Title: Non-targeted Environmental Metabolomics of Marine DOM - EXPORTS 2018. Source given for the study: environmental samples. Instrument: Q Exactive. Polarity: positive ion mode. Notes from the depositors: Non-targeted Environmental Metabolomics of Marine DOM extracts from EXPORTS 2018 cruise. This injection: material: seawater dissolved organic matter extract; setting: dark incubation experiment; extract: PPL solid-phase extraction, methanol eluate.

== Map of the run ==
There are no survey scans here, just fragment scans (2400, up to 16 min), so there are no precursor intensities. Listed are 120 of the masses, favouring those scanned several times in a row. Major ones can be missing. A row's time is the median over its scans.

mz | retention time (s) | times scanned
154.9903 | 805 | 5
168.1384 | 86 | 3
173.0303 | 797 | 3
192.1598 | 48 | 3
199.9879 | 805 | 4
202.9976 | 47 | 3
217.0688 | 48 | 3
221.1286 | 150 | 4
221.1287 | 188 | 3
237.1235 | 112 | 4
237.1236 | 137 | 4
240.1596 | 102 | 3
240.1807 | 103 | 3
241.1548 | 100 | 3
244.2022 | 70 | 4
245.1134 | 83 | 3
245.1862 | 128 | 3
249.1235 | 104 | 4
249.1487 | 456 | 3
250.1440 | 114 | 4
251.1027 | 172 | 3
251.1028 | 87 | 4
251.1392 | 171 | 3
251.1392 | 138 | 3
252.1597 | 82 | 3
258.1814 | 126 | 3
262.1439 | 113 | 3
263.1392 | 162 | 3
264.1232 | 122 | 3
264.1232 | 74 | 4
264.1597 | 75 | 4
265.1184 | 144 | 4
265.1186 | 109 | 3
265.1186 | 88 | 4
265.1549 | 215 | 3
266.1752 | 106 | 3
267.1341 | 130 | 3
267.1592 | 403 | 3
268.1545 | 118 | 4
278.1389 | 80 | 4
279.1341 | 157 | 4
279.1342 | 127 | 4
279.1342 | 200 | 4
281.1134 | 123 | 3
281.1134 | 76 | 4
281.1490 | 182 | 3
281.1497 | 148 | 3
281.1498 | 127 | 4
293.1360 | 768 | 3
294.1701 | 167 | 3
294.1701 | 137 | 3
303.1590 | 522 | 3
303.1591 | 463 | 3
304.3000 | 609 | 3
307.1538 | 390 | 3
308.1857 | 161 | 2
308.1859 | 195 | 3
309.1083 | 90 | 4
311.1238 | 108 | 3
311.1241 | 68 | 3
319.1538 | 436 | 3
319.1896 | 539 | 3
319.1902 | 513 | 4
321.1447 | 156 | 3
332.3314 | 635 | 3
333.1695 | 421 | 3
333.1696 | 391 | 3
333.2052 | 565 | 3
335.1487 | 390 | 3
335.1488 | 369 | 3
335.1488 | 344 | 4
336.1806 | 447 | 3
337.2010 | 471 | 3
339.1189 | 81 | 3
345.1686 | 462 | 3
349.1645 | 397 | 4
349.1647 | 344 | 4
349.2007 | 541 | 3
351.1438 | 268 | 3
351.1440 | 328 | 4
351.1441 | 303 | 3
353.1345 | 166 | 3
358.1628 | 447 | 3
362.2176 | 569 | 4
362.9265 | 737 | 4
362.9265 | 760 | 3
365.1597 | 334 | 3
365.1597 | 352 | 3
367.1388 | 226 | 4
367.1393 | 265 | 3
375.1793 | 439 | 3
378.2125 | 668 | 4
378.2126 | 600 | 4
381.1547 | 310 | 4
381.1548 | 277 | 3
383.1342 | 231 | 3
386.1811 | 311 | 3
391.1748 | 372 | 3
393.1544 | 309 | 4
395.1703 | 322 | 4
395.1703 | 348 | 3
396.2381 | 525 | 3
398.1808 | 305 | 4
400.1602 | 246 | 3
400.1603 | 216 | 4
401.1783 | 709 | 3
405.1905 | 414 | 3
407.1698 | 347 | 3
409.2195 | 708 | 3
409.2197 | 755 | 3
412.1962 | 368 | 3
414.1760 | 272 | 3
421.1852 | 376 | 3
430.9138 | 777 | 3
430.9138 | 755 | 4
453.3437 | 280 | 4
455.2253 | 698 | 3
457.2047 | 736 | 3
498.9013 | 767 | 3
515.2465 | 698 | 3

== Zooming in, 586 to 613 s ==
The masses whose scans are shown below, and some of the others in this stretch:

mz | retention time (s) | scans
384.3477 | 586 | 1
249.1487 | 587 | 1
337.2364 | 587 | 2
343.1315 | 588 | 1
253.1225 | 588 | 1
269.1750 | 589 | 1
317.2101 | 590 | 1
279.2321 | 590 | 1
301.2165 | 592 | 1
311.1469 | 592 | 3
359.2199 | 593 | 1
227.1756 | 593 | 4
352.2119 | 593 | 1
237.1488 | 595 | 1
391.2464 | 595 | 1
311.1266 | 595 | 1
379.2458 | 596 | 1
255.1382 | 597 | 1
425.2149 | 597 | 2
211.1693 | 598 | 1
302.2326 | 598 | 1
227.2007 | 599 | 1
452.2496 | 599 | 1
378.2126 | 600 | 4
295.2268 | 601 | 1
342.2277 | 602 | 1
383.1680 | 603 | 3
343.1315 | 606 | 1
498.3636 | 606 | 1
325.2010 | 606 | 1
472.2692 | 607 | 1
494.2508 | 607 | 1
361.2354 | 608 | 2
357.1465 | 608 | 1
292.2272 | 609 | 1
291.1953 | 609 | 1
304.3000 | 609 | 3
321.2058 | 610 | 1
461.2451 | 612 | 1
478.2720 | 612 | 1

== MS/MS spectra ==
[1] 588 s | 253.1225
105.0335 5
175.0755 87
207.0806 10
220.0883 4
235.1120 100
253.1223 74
Likely formula C17H16O2 ([M+H]+, ion C17H17O2+).
Peaks:
  105.0335 C7H5O+
  175.0755 C11H11O2+
  207.0806 C15H11O+
  235.1120 C17H15O+
  253.1223 C17H17O2+ precursor

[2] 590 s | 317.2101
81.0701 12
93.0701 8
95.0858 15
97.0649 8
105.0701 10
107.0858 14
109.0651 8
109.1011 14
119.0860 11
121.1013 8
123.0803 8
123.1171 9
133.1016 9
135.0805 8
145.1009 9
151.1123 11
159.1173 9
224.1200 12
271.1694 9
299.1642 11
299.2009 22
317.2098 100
Formula only (level 4): ion C20H29O3+; adduct uncertain.
Peaks:
  81.0701 C6H9+
  93.0701 C7H9+
  95.0858 C7H11+
  97.0649 C6H9O+
  105.0701 C8H9+
  107.0858 C8H11+
  109.0651 C7H9O+
  109.1011 C8H13+
  119.0860 C9H11+
  121.1013 C9H13+
  123.1171 C9H15+
  133.1016 C10H13+
  135.0805 C9H11O+
  145.1009 C11H13+
  151.1123 C10H15O+
  159.1173 C12H15+
  271.1694 C18H23O2+
  299.2009 C20H27O2+
  317.2098 C20H29O3+ precursor

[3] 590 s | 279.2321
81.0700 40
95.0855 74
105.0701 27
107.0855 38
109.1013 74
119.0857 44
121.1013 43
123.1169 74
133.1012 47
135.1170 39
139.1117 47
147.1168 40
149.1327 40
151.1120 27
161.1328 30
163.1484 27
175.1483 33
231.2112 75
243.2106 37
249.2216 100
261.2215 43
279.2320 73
The ion is C18H31O2+.
Peaks:
  81.0700 C6H9+
  95.0855 C7H11+
  105.0701 C8H9+
  107.0855 C8H11+
  109.1013 C8H13+
  119.0857 C9H11+
  121.1013 C9H13+
  123.1169 C9H15+
  133.1012 C10H13+
  135.1170 C10H15+
  139.1117 C9H15O+
  147.1168 C11H15+
  149.1327 C11H17+
  151.1120 C10H15O+
  161.1328 C12H17+
  163.1484 C12H19+
  175.1483 C13H19+
  231.2112 C17H27+
  243.2106 C18H27+
  249.2216 C17H29O+
  261.2215 C18H29O+
  279.2320 C18H31O2+ precursor

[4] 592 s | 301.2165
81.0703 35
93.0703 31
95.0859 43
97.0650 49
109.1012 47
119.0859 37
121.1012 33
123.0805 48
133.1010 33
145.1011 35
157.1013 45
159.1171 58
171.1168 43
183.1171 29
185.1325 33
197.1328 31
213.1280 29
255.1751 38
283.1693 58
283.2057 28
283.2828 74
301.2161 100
The ion is C20H29O2+.
Peaks:
  81.0703 C6H9+
  93.0703 C7H9+
  95.0859 C7H11+
  97.0650 C6H9O+
  109.1012 C8H13+
  119.0859 C9H11+
  121.1012 C9H13+
  133.1010 C10H13+
  145.1011 C11H13+
  157.1013 C12H13+
  159.1171 C12H15+
  171.1168 C13H15+
  183.1171 C14H15+
  185.1325 C14H17+
  197.1328 C15H17+
  213.1280 C15H17O+
  255.1751 C18H23O+
  283.2057 C20H27O+
  301.2161 C20H29O2+ precursor

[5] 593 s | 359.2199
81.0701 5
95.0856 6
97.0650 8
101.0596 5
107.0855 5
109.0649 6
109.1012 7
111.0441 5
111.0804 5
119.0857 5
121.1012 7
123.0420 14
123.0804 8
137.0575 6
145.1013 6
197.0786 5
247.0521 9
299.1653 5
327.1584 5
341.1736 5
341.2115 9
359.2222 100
Small ions: 145.1013 C11H13+, 121.1012 C9H13+, 119.0857 C9H11+, 111.0804 C7H11O+, 111.0441 C6H7O2+, 109.1012 C8H13+, 109.0649 C7H9O+, 107.0855 C8H11+, 101.0596 C5H9O2+, 97.0650 C6H9O+, 95.0856 C7H11+, 81.0701 C6H9+.

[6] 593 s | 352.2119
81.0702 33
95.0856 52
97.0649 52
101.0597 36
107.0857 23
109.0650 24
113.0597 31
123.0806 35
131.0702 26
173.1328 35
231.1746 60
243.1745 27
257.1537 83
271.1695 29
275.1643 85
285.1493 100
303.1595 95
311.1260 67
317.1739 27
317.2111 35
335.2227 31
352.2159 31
Likely formula C19H26O5 ([M+NH4]+, ion C19H30NO5+).
Peaks:
  81.0702 C6H9+
  95.0856 C7H11+
  97.0649 C6H9O+
  101.0597 C5H9O2+
  107.0857 C8H11+
  109.0650 C7H9O+
  113.0597 C6H9O2+
  131.0702 C6H11O3+
  173.1328 C13H17+
  231.1746 C16H23O+
  243.1745 C17H23O+
  257.1537 C17H21O2+
  271.1695 C18H23O2+
  275.1643 C17H23O3+
  285.1493 C18H21O3+
  303.1595 C18H23O4+
  317.1739 C19H25O4+
  352.2159 C19H30NO5+ precursor

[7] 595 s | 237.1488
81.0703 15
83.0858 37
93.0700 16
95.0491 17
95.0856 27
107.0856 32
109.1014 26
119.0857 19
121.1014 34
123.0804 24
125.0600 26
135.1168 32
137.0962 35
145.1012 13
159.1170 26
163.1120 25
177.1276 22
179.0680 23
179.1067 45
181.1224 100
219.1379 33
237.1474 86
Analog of Walleminone (C=C1CC(O)C(O)C(C)C(=O)CC2C1CC2(C)C); mass difference -16.0313, -CH4. 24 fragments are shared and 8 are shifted. Ion C14H21O3+, neutral C14H20O3. The link is tentative.
Peaks:
  81.0703 C6H9+
  83.0858 C6H11+
  93.0700 C7H9+
  95.0491 C6H7O+
  95.0856 C7H11+
  107.0856 C8H11+
  109.1014 C8H13+
  119.0857 C9H11+
  121.1014 C9H13+
  125.0600 C7H9O2+
  135.1168 C10H15+
  137.0962 C9H13O+
  145.1012 C11H13+
  159.1170 C12H15+
  163.1120 C11H15O+
  177.1276 C12H17O+
  179.1067 C11H15O2+
  181.1224 C11H17O2+
  219.1379 C14H19O2+
  237.1474 C14H21O3+ precursor

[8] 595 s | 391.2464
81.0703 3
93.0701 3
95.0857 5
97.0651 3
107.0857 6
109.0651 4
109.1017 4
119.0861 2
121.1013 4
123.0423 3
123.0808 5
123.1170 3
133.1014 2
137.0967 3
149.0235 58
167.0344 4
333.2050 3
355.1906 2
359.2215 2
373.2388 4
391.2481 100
Small ions: 121.1013 C9H13+, 109.1017 C8H13+, 109.0651 C7H9O+, 107.0857 C8H11+, 97.0651 C6H9O+, 95.0857 C7H11+, 81.0703 C6H9+.

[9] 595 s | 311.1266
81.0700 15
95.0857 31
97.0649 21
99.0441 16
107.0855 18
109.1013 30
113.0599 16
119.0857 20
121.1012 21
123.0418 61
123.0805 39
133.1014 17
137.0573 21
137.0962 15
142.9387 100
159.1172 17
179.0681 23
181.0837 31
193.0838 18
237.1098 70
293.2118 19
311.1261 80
Small ions: 159.1172 C12H15+, 137.0962 C9H13O+, 133.1014 C10H13+, 121.1012 C9H13+, 119.0857 C9H11+, 113.0599 C6H9O2+, 109.1013 C8H13+, 107.0855 C8H11+, 99.0441 C5H7O2+, 97.0649 C6H9O+, 95.0857 C7H11+, 81.0700 C6H9+.

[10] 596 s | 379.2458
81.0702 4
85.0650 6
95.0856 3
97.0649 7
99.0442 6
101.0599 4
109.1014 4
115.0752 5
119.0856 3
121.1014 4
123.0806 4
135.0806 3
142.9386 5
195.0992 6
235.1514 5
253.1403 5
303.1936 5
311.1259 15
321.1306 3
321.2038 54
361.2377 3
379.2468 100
Ion formula probably C20H36NaO5+.
Peaks:
  81.0702 C6H9+
  85.0650 C5H9O+
  95.0856 C7H11+
  97.0649 C6H9O+
  99.0442 C5H7O2+
  101.0599 C5H9O2+
  109.1014 C8H13+
  115.0752 C6H11O2+
  119.0856 C9H11+
  121.1014 C9H13+
  135.0806 C9H11O+
  195.0992 C9H16NaO3+
  253.1403 C12H22NaO4+
  303.1936 C17H28NaO3+
  321.2038 C17H30NaO4+
  379.2468 C20H36NaO5+ precursor

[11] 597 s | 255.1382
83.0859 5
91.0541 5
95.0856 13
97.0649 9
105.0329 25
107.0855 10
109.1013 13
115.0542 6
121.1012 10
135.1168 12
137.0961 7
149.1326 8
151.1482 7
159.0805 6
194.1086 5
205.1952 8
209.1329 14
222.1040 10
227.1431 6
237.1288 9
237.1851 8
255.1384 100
The ion is C17H19O2+.
Peaks:
  83.0859 C6H11+
  91.0541 C7H7+
  95.0856 C7H11+
  97.0649 C6H9O+
  105.0329 C7H5O+
  107.0855 C8H11+
  109.1013 C8H13+
  115.0542 C9H7+
  121.1012 C9H13+
  135.1168 C10H15+
  137.0961 C9H13O+
  159.0805 C11H11O+
  194.1086 C15H14+•
  209.1329 C16H17+
  222.1040 C16H14O+•
  227.1431 C16H19O+
  255.1384 C17H19O2+ precursor

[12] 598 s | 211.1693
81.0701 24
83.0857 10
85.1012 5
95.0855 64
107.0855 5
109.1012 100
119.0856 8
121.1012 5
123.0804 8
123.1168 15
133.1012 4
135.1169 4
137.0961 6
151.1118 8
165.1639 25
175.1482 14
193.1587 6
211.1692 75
Likely formula C13H22O2 ([M+H]+, ion C13H23O2+).
Peaks:
  81.0701 C6H9+
  83.0857 C6H11+
  85.1012 C6H13+
  95.0855 C7H11+
  107.0855 C8H11+
  109.1012 C8H13+
  121.1012 C9H13+
  123.1168 C9H15+
  133.1012 C10H13+
  135.1169 C10H15+
  137.0961 C9H13O+
  151.1118 C10H15O+
  165.1639 C12H21+
  175.1482 C13H19+
  193.1587 C13H21O+
  211.1692 C13H23O2+ precursor

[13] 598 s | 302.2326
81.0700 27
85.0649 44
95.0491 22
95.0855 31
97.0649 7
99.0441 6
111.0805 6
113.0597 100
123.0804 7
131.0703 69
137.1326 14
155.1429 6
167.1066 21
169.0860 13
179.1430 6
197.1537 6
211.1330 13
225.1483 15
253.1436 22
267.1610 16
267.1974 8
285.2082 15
Likely formula C16H28O4 ([M+NH4]+, ion C16H32NO4+).
Peaks:
  81.0700 C6H9+
  85.0649 C5H9O+
  95.0491 C6H7O+
  95.0855 C7H11+
  97.0649 C6H9O+
  99.0441 C5H7O2+
  111.0805 C7H11O+
  113.0597 C6H9O2+
  131.0703 C6H11O3+
  137.1326 C10H17+
  155.1429 C10H19O+
  197.1537 C12H21O2+
  225.1483 C13H21O3+

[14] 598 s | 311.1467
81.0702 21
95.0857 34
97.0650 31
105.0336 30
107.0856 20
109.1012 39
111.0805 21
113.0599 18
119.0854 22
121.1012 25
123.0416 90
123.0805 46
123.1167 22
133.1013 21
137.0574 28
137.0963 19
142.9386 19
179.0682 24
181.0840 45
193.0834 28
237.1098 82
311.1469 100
Ion formula probably C14H24NaO6+.
Peaks:
  81.0702 C6H9+
  95.0857 C7H11+
  97.0650 C6H9O+
  105.0336 C7H5O+
  107.0856 C8H11+
  109.1012 C8H13+
  111.0805 C7H11O+
  113.0599 C6H9O2+
  119.0854 C9H11+
  121.1012 C9H13+
  123.0416 C5H8NaO2+
  123.1167 C9H15+
  133.1013 C10H13+
  137.0574 C6H10NaO2+
  137.0963 C9H13O+
  179.0682 C8H12NaO3+
  181.0840 C8H14NaO3+
  193.0834 C9H14NaO3+
  237.1098 C11H18NaO4+
  311.1469 C14H24NaO6+ precursor

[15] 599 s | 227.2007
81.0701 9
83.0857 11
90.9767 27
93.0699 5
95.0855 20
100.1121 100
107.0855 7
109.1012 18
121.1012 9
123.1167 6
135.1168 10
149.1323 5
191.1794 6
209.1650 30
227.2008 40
Likely formula C14H26O2 ([M+H]+, ion C14H27O2+). Much of the strong signal is not assigned to this ion.

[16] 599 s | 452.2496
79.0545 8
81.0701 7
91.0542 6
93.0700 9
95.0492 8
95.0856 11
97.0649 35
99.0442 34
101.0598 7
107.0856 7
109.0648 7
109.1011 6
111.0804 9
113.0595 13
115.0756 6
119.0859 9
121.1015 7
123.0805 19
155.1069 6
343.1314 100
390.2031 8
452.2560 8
Ion formula probably C20H38NO10+. A better scan would help confirm this.
Peaks:
  79.0545 C6H7+
  81.0701 C6H9+
  91.0542 C7H7+
  93.0700 C7H9+
  95.0492 C6H7O+
  95.0856 C7H11+
  97.0649 C6H9O+
  99.0442 C5H7O2+
  101.0598 C5H9O2+
  107.0856 C8H11+
  109.0648 C7H9O+
  109.1011 C8H13+
  111.0804 C7H11O+
  113.0595 C6H9O2+
  115.0756 C6H11O2+
  119.0859 C9H11+
  121.1015 C9H13+
  155.1069 C9H15O2+

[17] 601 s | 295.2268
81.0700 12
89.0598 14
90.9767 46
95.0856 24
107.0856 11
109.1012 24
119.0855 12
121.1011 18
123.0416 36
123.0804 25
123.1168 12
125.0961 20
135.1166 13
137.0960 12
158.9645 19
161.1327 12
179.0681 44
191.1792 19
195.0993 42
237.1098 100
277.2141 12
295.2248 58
Small ions: 161.1327 C12H17+, 137.0960 C9H13O+, 135.1166 C10H15+, 125.0961 C8H13O+, 123.1168 C9H15+, 121.1011 C9H13+, 119.0855 C9H11+, 109.1012 C8H13+, 107.0856 C8H11+, 95.0856 C7H11+, 89.0598 C4H9O2+, 81.0700 C6H9+.

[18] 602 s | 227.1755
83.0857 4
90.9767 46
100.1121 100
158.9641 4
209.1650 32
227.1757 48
[M+H]+ of C12H22N2O2; best candidate, uncertain: 1,8-diazacyclotetradecane-2,7-dione, O=C1CCCCC(=O)NCCCCCCN1. A better scan would help confirm this.
Possible structures for C12H22N2O2 [M+H]+ (probability):
  1,8-diazacyclotetradecane-2,7-dione, O=C1CCCCC(=O)NCCCCCCN1 (59%)
  something else (41%)
Peaks:
  83.0857 C6H11+
  100.1121 C6H14N+
  209.1650 C12H21N2O+
  227.1757 C12H23N2O2+ precursor

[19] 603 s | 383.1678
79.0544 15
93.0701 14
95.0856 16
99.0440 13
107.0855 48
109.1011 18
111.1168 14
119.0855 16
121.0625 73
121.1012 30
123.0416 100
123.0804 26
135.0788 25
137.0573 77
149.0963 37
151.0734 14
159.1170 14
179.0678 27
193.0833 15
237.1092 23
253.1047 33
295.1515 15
Formula candidates: C17H28NaO8+, score 0.33. Mass differences fit C6H10O4 to 237.1092. Small ions: 159.1170 C12H15+, 149.0963 C10H13O+, 121.1012 C9H13+, 119.0855 C9H11+, 111.1168 C8H15+, 109.1011 C8H13+, 107.0855 C8H11+, 99.0440 C5H7O2+, 95.0856 C7H11+, 93.0701 C7H9+, 79.0544 C6H7+.

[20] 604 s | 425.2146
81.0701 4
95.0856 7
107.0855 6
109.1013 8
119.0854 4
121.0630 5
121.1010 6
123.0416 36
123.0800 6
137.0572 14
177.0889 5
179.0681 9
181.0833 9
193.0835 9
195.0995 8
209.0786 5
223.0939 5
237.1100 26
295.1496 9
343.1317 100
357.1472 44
Likely formula C20H34O8 ([M+Na]+, ion C20H34NaO8+). Much of the strong signal is not assigned to this ion.

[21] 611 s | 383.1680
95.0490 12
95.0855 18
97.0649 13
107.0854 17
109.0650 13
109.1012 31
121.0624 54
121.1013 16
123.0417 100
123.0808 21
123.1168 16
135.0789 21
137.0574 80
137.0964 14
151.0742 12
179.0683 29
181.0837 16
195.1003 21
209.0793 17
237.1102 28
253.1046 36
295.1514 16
Ion formula probably C17H28NaO8+.
Peaks:
  95.0490 C6H7O+
  95.0855 C7H11+
  97.0649 C6H9O+
  107.0854 C8H11+
  109.0650 C7H9O+
  109.1012 C8H13+
  121.0624 C6H10NaO+
  121.1013 C9H13+
  123.0417 C5H8NaO2+
  123.1168 C9H15+
  135.0789 C7H12NaO+
  137.0574 C6H10NaO2+
  137.0964 C9H13O+
  179.0683 C8H12NaO3+
  181.0837 C8H14NaO3+
  209.0793 C9H14NaO4+
  237.1102 C11H18NaO4+
  253.1046 C11H18NaO5+
  295.1514 C14H24NaO5+

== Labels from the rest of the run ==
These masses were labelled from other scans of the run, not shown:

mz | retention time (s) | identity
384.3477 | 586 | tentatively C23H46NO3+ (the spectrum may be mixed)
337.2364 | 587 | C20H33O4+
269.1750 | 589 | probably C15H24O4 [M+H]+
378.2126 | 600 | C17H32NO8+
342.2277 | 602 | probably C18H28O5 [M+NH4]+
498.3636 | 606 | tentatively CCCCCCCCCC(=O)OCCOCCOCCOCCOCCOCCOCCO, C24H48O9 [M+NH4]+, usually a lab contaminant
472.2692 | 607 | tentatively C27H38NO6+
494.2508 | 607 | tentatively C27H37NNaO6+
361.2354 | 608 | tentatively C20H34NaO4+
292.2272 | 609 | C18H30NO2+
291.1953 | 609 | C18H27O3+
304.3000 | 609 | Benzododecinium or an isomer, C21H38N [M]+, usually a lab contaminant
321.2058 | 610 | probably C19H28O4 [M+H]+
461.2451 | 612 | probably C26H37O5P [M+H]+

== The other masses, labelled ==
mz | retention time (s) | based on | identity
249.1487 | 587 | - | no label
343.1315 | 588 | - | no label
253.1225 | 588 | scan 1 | probably C17H16O2 [M+H]+
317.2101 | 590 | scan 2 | C20H29O3+
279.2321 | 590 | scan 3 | C18H31O2+
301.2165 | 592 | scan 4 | C20H29O2+
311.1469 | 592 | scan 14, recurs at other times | tentatively C14H24NaO6+ (perhaps background, or a peak's tail)
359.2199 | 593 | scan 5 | no label
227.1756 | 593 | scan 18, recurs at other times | tentatively 1,8-diazacyclotetradecane-2,7-dione, C12H22N2O2 [M+H]+, usually a lab contaminant (perhaps background, or a peak's tail)
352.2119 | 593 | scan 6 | probably C19H26O5 [M+NH4]+
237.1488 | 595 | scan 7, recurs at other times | C14H21O3+ (perhaps background, or a peak's tail)
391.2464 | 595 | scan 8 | no label
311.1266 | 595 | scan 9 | no label
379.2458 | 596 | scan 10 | tentatively C20H36NaO5+
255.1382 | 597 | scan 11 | C17H19O2+
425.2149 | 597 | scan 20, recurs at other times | probably C20H34O8 [M+Na]+ (the spectrum may be mixed) (perhaps background, or a peak's tail)
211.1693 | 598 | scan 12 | probably C13H22O2 [M+H]+
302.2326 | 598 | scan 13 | probably C16H28O4 [M+NH4]+
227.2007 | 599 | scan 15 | probably C14H26O2 [M+H]+ (the spectrum may be mixed)
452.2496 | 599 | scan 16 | tentatively C20H38NO10+
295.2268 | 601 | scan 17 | no label
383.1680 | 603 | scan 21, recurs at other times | tentatively C17H28NaO8+ (perhaps background, or a peak's tail)
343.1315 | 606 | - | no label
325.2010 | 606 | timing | probably [M+H]+ of the molecule that gives 342.2277 (C18H28O5)
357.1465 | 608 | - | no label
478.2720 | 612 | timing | probably [M+NH4]+ of the molecule that gives 461.2451 (C26H37O5P)

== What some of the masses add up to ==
- At 602 s, 2 masses probably come from one molecule, C18H28O5: 342.2277 [M+NH4]+ and 325.2010 [M+H]+.
- At 612 s, 2 masses probably come from one molecule, C26H37O5P: 461.2451 [M+H]+ and 478.2720 [M+NH4]+.